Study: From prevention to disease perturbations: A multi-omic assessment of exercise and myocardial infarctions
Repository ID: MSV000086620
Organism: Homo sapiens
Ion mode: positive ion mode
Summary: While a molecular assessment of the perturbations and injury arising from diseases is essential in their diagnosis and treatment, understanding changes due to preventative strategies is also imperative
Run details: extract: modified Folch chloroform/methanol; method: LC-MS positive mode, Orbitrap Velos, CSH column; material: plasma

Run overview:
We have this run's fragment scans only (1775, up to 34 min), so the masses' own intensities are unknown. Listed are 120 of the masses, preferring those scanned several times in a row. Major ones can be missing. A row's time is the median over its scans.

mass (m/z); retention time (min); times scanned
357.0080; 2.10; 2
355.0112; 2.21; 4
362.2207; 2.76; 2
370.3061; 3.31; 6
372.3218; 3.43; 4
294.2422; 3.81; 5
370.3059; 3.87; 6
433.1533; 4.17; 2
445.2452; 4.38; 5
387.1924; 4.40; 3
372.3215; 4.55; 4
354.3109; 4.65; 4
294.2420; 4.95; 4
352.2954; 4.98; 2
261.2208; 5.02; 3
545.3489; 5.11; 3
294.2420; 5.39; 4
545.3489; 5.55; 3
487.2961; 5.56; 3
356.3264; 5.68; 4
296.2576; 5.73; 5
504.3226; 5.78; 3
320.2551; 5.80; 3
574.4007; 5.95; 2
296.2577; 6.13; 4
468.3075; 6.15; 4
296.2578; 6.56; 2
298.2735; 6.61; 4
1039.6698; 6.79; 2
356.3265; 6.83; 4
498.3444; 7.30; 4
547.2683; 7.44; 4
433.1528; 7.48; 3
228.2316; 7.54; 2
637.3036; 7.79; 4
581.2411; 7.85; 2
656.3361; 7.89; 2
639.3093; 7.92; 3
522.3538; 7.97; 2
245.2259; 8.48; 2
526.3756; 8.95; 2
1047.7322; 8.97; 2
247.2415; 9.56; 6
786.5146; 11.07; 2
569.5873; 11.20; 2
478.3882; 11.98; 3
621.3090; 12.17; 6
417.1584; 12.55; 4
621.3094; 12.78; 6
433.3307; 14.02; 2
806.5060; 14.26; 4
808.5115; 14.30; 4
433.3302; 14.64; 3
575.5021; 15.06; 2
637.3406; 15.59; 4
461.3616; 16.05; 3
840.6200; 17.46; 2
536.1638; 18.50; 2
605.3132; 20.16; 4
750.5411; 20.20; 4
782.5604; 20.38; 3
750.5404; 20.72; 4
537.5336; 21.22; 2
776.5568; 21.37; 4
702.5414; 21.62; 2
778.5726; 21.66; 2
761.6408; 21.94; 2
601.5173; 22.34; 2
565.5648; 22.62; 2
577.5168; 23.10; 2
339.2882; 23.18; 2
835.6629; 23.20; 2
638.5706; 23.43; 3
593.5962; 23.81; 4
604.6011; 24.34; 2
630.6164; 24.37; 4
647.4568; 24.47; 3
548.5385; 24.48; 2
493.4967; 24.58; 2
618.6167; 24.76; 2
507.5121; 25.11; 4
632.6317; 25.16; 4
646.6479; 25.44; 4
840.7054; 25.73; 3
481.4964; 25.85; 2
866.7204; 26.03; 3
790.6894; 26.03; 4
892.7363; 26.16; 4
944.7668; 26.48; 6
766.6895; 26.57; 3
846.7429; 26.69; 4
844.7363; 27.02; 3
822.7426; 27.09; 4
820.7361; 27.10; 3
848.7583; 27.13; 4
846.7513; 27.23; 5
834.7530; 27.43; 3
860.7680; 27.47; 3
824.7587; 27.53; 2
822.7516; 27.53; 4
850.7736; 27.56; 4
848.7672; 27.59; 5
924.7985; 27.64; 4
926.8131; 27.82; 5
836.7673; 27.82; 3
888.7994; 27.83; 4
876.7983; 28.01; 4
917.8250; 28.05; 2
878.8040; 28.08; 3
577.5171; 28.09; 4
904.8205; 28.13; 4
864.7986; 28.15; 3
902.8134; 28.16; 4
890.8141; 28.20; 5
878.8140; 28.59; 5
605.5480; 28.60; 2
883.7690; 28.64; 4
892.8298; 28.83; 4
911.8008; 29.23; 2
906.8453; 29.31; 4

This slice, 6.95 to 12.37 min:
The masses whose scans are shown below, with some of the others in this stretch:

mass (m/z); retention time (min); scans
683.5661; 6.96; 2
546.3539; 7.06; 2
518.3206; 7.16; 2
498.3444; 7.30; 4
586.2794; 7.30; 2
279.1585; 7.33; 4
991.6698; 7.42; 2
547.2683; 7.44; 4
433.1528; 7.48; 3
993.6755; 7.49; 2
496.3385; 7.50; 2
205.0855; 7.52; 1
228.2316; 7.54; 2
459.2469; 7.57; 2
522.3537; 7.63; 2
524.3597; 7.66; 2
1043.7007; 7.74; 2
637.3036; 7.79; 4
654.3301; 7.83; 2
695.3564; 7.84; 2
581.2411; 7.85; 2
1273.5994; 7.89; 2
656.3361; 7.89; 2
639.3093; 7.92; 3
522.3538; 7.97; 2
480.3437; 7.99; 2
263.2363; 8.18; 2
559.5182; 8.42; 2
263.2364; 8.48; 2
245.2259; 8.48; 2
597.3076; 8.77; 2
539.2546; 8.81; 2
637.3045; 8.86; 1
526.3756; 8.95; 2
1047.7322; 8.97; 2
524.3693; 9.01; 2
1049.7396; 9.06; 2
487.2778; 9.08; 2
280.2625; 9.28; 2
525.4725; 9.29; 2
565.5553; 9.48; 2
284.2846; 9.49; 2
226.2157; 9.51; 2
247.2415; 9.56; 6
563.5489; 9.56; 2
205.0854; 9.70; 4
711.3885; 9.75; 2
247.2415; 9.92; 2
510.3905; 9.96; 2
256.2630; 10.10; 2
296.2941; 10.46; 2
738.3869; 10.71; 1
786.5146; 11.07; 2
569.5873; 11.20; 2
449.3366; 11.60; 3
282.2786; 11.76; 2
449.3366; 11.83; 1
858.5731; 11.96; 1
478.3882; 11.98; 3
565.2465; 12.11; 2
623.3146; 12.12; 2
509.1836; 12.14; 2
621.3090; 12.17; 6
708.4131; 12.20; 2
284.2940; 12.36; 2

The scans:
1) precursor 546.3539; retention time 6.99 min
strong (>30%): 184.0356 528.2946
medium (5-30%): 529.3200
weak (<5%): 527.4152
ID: Ion formula C28H53NO7P+; adduct and structure open. This scan alone may not settle the call.

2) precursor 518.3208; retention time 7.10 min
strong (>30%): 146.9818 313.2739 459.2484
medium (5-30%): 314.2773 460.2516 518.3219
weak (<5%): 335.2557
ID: Losses from the precursor: C3H9N to 459.2484. Assigned product ions: 459.2484 C21H41NaO7P+, 146.9818 C2H5NaO4P+. Tentatively the lipid LPC 16:0 (C24H50NO7P, [M+Na]+).

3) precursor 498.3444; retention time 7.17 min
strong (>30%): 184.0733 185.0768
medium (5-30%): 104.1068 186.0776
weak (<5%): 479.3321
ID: Ion formula probably C24H51NO7P+. What was isolated is the M+2 isotope of that ion.

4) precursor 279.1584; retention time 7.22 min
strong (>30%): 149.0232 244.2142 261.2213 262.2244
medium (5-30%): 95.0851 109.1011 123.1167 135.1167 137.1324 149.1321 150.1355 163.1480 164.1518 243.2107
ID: C16H23O4+; most likely C16H22O4 as [M+H]+. No structure assigned.

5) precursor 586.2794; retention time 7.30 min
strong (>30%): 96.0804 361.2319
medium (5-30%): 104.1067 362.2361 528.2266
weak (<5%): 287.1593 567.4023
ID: Small ions: 104.1067 C5H14NO+, 96.0804 C6H10N+. No confident formula. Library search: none.

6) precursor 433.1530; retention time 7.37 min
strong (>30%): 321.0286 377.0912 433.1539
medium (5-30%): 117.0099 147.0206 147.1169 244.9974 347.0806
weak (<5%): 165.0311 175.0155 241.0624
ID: Losses from the precursor: C4H8 to 377.0912. Fragments: 377.0912 C15H23O7P2+, 321.0286 C11H15O7P2+, 244.9974 C5H11O7P2+. Ion formula probably C19H31O7P2+.
Possible structures for C19H30O7P2 [M+H]+ (probability): CC(C)(C)c1ccc(OP2(=O)OCC3(COP(=O)(O)C3)CO2)c(C(C)(C)C)c1 (in silico) (0.16) | other (0.84)

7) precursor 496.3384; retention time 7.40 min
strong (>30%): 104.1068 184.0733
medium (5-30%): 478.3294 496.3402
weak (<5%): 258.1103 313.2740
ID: Fragments are those of a lysophosphatidylcholine. Mass fits LPC 16:0, C24H50NO7P, as [M+H]+.

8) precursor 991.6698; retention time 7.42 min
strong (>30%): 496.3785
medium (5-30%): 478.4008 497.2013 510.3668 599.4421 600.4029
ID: Appears at about the same time as scan 7, and together they fit one molecule, C24H50NO7P, as [M+H]+ there and [2M+H]+ here. The ion is then C48H101N2O14P2+.

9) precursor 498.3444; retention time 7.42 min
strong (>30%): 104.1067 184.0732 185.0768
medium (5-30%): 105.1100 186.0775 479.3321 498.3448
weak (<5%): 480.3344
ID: Ion formula probably C24H51NO7P+. What was isolated is the M+2 isotope of that ion.

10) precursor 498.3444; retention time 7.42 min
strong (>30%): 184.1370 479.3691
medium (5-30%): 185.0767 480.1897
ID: Ion formula probably C24H51NO7P+. What was isolated is the M+2 isotope of that ion.

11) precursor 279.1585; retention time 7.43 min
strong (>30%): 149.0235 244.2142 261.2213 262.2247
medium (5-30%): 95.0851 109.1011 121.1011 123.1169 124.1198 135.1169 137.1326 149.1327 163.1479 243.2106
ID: Fragment formulas: 149.0235 C8H5O3+, 109.1011 C8H13+. C16H23O4+; most likely C16H22O4 as [M+H]+. No structure assigned.

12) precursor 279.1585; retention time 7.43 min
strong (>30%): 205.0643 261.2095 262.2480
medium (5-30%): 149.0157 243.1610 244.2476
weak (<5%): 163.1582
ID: Ion formula C16H23O4+; adduct and structure open. This scan alone may not settle the call. Some main peaks are unassigned, so the spectrum may be mixed.

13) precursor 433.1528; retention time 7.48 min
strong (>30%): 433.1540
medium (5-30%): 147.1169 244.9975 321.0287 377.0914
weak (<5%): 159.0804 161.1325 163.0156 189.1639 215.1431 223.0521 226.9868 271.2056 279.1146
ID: Losses from the precursor: C4H8 to 377.0914. Small ions: 161.1325 C12H17+, 147.1169 C11H15+. Formula candidates: C19H31O7P2+, score 0.45; C24H27NaO4P+, score 0.14. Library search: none.

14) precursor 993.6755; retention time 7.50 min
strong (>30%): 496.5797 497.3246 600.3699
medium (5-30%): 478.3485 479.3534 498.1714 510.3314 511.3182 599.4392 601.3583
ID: Ion formula probably C48H101N2O14P2+. What was isolated is the M+2 isotope of that ion.

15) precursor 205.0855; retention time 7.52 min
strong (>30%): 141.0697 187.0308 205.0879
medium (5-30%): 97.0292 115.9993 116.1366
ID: Losses from the precursor: CH2O2 + H2O to 141.0697. Ion formula probably C12H13O3+. This scan alone may not settle the call.

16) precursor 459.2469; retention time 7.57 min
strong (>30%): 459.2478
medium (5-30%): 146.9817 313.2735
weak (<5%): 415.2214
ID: Peaks explained: 415.2214 C19H37NaO6P+, 313.2735 C19H37O3+, 146.9817 C2H5NaO4P+. [M+Na]+ of C21H41O7P; a weak lead is C=COP(=O)(O)OCC(O)COC(=O)CCCCCCCCCCCCCCC or something close to it.
Possible structures for C21H41O7P [M+Na]+ (probability): C=COP(=O)(O)OCC(O)COC(=O)CCCCCCCCCCCCCCC (0.25) | CCCCCCCCCCCCCCCC(=O)OCC(O)COP1(=O)OCCO1 (in silico) (0.10) | other (0.65)

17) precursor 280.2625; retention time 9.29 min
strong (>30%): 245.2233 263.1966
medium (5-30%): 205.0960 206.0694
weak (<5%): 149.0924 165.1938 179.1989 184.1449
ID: Ion formula C18H34NO+; adduct and structure open. This scan alone may not settle the call. Some main peaks are unassigned, so the spectrum may be mixed.

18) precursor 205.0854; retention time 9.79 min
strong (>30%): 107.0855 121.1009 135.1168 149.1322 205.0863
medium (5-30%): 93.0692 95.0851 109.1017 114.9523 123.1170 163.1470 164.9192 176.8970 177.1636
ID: Ion formula C12H13O3+; adduct and structure open.

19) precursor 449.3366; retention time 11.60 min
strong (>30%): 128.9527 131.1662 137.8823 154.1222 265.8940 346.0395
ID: Ion formula probably C26H45N2O4+. This scan alone may not settle the call.

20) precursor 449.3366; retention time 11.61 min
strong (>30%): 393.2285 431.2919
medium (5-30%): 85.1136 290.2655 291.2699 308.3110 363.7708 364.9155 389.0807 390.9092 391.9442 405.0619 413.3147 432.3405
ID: Ion formula probably C26H45N2O4+. This scan alone may not settle the call.

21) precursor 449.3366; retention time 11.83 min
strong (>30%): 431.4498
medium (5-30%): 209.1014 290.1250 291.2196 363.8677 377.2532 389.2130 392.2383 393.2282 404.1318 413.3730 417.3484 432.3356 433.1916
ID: Ion formula probably C26H45N2O4+. This scan alone may not settle the call. Some main peaks are unassigned, so the spectrum may be mixed.

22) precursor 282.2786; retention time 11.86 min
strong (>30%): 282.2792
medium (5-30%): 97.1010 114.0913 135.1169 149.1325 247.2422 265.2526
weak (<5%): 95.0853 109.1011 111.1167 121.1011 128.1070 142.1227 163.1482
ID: Losses from the precursor: NH3 to 265.2526, H2O + NH3 to 247.2422. Fragment formulas: 265.2526 C18H33O+, 247.2422 C18H31+, 97.1010 C7H13+. Tentatively the lipid FA 18:1 amide (C18H35NO, [M+H]+).

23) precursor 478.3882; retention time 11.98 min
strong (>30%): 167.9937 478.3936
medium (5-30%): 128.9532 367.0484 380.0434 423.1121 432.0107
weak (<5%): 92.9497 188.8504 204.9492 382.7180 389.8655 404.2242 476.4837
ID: Ion formula probably C29H52NO4+. This scan alone may not settle the call.

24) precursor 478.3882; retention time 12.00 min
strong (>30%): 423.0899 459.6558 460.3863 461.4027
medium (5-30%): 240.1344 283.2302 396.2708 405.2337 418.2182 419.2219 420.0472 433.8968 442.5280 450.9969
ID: Ion formula probably C29H52NO4+. This scan alone may not settle the call.

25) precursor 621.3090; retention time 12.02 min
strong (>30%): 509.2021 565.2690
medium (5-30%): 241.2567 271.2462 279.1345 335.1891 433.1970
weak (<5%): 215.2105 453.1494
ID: Ion formula C33H51O7P2+; adduct and structure open. This scan alone may not settle the call. Some main peaks are unassigned, so the spectrum may be mixed.

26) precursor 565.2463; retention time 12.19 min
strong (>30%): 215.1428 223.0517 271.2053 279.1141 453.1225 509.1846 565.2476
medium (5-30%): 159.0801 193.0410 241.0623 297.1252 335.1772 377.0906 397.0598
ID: Losses from the precursor: C4H8 to 509.1846. Ion formula probably C29H43O7P2+.

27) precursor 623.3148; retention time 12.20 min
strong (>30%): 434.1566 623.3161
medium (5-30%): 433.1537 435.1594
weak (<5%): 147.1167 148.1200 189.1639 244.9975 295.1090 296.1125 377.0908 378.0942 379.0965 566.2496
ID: Ion formula probably C33H51O7P2+. What was isolated is the M+2 isotope of that ion.

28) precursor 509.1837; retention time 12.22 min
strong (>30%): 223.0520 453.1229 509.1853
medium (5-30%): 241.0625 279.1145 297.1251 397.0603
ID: Reads as metal adduct ion.

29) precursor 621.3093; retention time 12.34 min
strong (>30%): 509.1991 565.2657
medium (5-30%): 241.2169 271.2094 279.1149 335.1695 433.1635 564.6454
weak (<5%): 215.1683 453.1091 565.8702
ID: Ion formula C33H51O7P2+; adduct and structure open. This scan alone may not settle the call.

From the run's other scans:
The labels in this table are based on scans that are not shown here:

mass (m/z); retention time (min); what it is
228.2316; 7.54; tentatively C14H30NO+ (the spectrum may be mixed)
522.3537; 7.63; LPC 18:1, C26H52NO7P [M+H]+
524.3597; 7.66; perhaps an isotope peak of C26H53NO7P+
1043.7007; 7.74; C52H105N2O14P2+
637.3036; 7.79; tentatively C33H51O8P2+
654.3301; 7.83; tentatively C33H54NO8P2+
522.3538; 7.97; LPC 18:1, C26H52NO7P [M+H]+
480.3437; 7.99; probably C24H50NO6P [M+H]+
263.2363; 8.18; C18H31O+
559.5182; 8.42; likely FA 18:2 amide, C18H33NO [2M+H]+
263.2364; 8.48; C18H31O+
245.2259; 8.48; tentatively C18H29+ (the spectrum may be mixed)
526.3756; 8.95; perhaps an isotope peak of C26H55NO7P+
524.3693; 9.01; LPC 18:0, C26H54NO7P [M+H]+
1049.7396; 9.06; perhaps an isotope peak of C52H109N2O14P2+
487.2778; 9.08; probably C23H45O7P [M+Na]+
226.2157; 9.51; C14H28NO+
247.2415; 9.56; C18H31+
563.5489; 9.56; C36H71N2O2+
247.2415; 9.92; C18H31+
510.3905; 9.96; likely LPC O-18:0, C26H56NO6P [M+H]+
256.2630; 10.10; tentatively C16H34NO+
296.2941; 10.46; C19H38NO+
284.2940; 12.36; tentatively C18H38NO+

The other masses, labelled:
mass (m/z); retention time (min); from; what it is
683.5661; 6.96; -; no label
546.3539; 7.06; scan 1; probably C28H53NO7P+
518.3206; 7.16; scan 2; tentatively LPC 16:0, C24H50NO7P [M+Na]+
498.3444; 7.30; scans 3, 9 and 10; perhaps an isotope peak of C24H51NO7P+
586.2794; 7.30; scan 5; no label
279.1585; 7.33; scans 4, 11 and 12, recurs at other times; probably C16H22O4 [M+H]+ (perhaps background, or a peak's tail)
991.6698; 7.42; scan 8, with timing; probably [2M+H]+ of the molecule that gives 496.3385 (LPC 16:0)
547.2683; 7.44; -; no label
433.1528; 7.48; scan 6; tentatively C19H31O7P2+
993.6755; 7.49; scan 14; perhaps an isotope peak of C48H101N2O14P2+
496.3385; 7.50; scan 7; LPC 16:0, C24H50NO7P [M+H]+
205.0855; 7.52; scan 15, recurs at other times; tentatively C12H13O3+ (perhaps background, or a peak's tail)
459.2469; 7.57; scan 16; tentatively C=COP(=O)(O)OCC(O)COC(=O)CCCCCCCCCCCCCCC or an isomer, C21H41O7P [M+Na]+
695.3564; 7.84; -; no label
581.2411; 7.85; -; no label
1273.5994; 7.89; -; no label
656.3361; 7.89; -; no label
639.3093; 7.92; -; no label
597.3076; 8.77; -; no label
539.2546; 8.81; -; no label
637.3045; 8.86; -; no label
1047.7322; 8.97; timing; probably [2M+H]+ of the molecule that gives 524.3693 (LPC 18:0)
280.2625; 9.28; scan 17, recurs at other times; probably C18H34NO+ (the spectrum may be mixed) (perhaps background, or a peak's tail)
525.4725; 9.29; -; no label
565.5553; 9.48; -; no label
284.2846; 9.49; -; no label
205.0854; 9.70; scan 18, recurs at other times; probably C12H13O3+ (perhaps background, or a peak's tail)
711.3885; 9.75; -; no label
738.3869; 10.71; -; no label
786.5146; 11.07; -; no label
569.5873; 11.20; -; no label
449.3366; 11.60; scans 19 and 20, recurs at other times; tentatively C26H45N2O4+ (perhaps background, or a peak's tail)
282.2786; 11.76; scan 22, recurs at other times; tentatively FA 18:1 amide, C18H35NO [M+H]+, usually a lab contaminant (perhaps background, or a peak's tail)
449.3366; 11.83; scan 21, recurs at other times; tentatively C26H45N2O4+ (the spectrum may be mixed) (perhaps background, or a peak's tail)
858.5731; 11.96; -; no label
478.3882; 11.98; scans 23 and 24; tentatively C29H52NO4+
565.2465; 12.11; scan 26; tentatively C29H43O7P2+
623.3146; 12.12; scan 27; perhaps an isotope peak of C33H51O7P2+
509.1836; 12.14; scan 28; probably a metal adduct ion
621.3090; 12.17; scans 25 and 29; probably C33H51O7P2+ (the spectrum may be mixed)
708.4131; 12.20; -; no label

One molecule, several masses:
- At 7.50 min, 2 masses probably come from one molecule, LPC 16:0 (C24H50NO7P): 496.3385 [M+H]+ and 991.6698 [2M+H]+.
- At 9.01 min, 2 masses probably come from one molecule, LPC 18:0 (C26H54NO7P): 524.3693 [M+H]+ and 1047.7322 [2M+H]+.